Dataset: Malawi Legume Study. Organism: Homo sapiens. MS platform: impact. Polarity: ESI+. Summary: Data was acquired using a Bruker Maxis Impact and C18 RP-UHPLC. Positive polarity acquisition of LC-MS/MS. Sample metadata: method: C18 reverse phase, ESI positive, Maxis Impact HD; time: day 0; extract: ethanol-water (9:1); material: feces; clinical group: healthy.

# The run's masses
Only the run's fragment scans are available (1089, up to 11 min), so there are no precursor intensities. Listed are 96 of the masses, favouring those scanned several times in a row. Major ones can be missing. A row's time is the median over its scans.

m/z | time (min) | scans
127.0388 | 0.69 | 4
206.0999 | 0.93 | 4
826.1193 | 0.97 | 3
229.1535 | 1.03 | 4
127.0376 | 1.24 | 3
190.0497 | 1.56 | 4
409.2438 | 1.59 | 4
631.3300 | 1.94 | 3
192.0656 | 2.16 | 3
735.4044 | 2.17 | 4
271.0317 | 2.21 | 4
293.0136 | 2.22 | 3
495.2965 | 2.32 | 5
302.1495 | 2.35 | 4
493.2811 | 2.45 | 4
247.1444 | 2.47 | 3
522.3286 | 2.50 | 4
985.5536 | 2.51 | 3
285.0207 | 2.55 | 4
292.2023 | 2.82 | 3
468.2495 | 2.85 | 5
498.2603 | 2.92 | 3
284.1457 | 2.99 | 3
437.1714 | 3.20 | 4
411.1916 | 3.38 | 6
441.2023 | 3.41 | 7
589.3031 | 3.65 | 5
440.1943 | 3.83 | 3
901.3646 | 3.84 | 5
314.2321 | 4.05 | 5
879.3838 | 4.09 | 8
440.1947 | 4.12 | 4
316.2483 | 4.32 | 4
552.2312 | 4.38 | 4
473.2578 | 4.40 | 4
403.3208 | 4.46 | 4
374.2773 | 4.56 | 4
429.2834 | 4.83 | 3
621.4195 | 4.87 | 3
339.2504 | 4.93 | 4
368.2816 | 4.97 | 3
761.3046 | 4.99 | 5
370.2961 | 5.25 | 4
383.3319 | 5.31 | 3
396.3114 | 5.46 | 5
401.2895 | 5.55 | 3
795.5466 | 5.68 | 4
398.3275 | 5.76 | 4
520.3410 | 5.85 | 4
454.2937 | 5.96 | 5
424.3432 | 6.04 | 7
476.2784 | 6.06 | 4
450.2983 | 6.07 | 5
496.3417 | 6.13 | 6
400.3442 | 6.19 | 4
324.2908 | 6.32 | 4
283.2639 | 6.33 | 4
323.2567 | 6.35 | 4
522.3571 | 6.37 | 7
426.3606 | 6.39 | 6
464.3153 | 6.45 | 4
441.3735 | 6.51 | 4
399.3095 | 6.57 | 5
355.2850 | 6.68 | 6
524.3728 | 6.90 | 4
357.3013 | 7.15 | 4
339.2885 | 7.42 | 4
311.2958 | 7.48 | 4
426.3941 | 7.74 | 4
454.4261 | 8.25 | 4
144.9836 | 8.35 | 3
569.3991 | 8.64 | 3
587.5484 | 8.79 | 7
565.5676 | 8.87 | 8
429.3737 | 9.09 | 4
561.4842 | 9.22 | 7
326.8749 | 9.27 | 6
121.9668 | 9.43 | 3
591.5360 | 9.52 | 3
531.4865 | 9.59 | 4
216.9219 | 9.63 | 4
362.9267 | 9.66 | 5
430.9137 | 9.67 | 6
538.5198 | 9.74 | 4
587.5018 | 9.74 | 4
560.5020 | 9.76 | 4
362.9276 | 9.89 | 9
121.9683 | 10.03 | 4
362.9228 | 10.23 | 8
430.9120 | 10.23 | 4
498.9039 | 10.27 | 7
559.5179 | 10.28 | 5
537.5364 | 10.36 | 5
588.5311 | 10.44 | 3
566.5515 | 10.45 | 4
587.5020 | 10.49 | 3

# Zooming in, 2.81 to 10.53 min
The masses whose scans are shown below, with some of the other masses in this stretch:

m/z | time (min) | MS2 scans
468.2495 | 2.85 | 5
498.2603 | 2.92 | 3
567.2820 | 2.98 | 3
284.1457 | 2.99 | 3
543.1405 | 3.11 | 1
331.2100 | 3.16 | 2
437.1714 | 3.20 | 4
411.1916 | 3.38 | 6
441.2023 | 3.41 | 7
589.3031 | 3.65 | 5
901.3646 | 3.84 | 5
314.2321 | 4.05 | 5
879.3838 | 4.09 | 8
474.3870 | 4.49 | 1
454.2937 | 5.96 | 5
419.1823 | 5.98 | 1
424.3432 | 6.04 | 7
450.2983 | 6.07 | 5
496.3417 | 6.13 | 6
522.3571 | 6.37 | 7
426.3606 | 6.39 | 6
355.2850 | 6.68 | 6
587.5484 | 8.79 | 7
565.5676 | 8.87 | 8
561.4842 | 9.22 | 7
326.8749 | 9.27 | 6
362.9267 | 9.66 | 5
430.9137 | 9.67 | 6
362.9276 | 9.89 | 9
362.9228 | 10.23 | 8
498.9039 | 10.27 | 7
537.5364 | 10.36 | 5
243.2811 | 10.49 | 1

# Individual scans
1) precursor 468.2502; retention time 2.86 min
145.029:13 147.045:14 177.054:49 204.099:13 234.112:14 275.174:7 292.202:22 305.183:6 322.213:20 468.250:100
[M+H]+ of C26H33N3O5; a weak lead is COc1cc(C=CC(=O)NCCCCN(CCCN)C(=O)C=Cc2ccc(O)cc2)ccc1O or something close to it. (p = 0.53).
Possible structures for C26H33N3O5 [M+H]+ (probability):
COc1cc(C=CC(=O)NCCCCN(CCCN)C(=O)C=Cc2ccc(O)cc2)ccc1O: 0.12
COc1cc(C=CC(=O)NCCCCNCCCNC(=O)C=Cc2ccc(O)cc2)ccc1O: 0.11
COc1cc(C=CC(=O)N(CCCCN)CCCNC(=O)C=Cc2ccc(O)cc2)ccc1O: 0.10
COc1cc(C=CC(=O)NCCCNCCCCNC(=O)C=Cc2ccc(O)cc2)ccc1O: 0.05
other: 0.62
Peaks:
145.029 C9H5O2+
147.045 C9H7O2+
204.099 C7H14N3O4+
234.112 C13H16NO3+
275.174 C16H23N2O2+ (loss of C10H11NO3)
292.202 C16H26N3O2+ (loss of C10H8O3)
322.213 C17H28N3O3+ (loss of C9H6O2)
468.250 C26H34N3O5+ (precursor)

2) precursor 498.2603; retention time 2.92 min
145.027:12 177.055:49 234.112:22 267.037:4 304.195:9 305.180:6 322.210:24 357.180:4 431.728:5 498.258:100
Tentatively Di-feruloyl-spermidine, COc1cc(C=CC(=O)NCCCCNCCCNC(=O)C=Cc2ccc(O)c(OC)c2)ccc1O (C27H35N3O6, [M+H]+). (p = 0.55).
Possible structures for C27H35N3O6 [M+H]+ (probability):
Di-feruloyl-spermidine, COc1cc(C=CC(=O)NCCCCNCCCNC(=O)C=Cc2ccc(O)c(OC)c2)ccc1O: 0.55
COc1cc(C=CC(=O)NCCCN(CCCCN)C(=O)C=Cc2ccc(O)c(OC)c2)ccc1O: 0.12
COc1cc(C=CC(=O)NCCCCN(CCCN)C(=O)C=Cc2ccc(O)c(OC)c2)ccc1O: 0.06
COc1cc(C=CC(=O)N(CCCCNCCCN)C(=O)C=Cc2ccc(O)c(OC)c2)ccc1O: 0.04
other: 0.23
Peaks:
177.055 C10H9O3+
234.112 C13H16NO3+
357.180 C20H25N2O4+ (loss of C7H11NO2)
498.258 C27H36N3O6+ (precursor)

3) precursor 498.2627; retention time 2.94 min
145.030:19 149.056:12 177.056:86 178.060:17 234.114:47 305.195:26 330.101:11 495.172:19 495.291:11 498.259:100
[M+H]+ of C27H35N3O6; a weak lead is Di-feruloyl-spermidine, COc1cc(C=CC(=O)NCCCCNCCCNC(=O)C=Cc2ccc(O)c(OC)c2)ccc1O or something close to it. (p = 0.58).
Possible structures for C27H35N3O6 [M+H]+ (probability):
Di-feruloyl-spermidine, COc1cc(C=CC(=O)NCCCCNCCCNC(=O)C=Cc2ccc(O)c(OC)c2)ccc1O: 0.38
COc1cc(C=CC(=O)NCCCCN(CCCN)C(=O)C=Cc2ccc(O)c(OC)c2)ccc1O: 0.03
other: 0.59
Peaks:
145.030 C9H5O2+
149.056 C4H9N2O4+
177.056 C10H9O3+
234.114 C13H16NO3+
498.259 C27H36N3O6+ (precursor)

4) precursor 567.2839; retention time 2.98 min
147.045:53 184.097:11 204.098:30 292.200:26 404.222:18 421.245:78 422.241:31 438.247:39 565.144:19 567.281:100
Tentative composition C30H39N4O7+. A better scan would help confirm this. (p = 0.67).
Peaks:
147.045 C9H7O2+
184.097 C9H14NO3+
204.098 C7H14N3O4+
404.222 C26H30NO3+ (loss of C4H9N3O4)
421.245 C21H33N4O5+ (loss of C9H6O2)
567.281 C30H39N4O7+ (precursor)

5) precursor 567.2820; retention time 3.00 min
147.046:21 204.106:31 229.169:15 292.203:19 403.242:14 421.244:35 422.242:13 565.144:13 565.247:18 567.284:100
Tentative composition C30H39N4O7+. A better scan would help confirm this.

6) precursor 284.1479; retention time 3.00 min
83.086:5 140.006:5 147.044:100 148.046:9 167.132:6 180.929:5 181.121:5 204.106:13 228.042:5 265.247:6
Tentative formulas, best first: C14H22NO5+, score 0.12. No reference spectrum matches.

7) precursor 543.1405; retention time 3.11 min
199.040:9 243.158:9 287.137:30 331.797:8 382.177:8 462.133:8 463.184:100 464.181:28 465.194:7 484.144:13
Tentative composition C24H28N2NaO9S+. Another ion of the same compound would help confirm this. (p = 0.74).
Peaks:
287.137 C14H20N2NaO3+
463.184 C24H28N2NaO6+ (loss of SO3)
484.144 C23H27NNaO7S+ (loss of CHNO2)

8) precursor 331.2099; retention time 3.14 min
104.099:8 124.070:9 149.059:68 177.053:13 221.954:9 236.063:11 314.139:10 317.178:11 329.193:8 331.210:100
No formula scored well. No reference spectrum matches.

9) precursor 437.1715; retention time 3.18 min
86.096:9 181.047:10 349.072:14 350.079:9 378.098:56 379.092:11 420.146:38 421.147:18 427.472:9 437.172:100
Tentative composition C24H25N2O6+. A better scan would help confirm this. (p = 0.74).
Peaks:
86.096 C5H12N+
181.047 C4H9N2O6+
349.072 C20H13O6+ (loss of C4H12N2)
378.098 C21H16NO6+ (loss of C3H9N)
379.092 C20H15N2O6+ (loss of C4H10)
420.146 C24H22NO6+ (loss of NH3)
437.172 C24H25N2O6+ (precursor)

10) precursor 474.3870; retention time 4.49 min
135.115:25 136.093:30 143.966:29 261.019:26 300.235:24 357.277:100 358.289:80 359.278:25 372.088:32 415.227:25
No formula scored well. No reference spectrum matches.

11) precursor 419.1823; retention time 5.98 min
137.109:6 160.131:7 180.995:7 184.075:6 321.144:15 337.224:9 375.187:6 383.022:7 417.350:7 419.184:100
By mass alone: 137.109 C8H13N2+. No formula scored well. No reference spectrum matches.

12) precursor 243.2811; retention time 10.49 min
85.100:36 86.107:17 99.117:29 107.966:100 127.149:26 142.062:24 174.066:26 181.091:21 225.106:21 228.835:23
By mass alone: 127.149 C9H19+, 99.117 C7H15+. No formula scored well. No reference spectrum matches.

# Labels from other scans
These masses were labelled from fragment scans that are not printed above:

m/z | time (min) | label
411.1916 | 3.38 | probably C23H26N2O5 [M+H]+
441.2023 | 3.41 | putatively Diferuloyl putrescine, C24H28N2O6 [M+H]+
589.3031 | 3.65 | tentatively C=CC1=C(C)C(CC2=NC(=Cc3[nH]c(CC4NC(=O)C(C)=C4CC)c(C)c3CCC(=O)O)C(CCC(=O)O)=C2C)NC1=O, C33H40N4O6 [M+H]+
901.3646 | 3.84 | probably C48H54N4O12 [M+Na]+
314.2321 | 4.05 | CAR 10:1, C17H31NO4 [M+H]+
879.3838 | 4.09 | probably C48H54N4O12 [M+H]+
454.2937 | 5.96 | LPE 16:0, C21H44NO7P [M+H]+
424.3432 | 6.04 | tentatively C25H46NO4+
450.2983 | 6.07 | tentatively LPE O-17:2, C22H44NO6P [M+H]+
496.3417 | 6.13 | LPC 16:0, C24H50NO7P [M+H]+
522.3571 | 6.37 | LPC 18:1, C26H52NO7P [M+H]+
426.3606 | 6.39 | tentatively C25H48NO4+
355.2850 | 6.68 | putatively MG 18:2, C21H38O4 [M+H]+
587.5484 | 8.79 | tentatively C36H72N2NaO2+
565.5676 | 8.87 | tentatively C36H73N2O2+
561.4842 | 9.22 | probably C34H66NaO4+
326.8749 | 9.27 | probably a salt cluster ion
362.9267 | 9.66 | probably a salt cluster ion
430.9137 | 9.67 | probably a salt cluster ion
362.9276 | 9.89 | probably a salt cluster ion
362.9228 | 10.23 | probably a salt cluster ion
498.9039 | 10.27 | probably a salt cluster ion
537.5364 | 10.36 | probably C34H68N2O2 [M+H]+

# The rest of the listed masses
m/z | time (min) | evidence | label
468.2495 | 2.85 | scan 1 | tentatively COc1cc(C=CC(=O)NCCCCN(CCCN)C(=O)C=Cc2ccc(O)cc2)ccc1O or an isomer, C26H33N3O5 [M+H]+
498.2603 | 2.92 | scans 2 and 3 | tentatively Di-feruloyl-spermidine, C27H35N3O6 [M+H]+
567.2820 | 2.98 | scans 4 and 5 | tentatively C30H39N4O7+
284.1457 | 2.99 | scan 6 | unknown
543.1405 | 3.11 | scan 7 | tentatively C24H28N2NaO9S+
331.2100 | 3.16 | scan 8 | unknown
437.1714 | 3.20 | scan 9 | tentatively C24H25N2O6+
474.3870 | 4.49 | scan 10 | unknown
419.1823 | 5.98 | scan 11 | unknown
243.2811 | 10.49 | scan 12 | unknown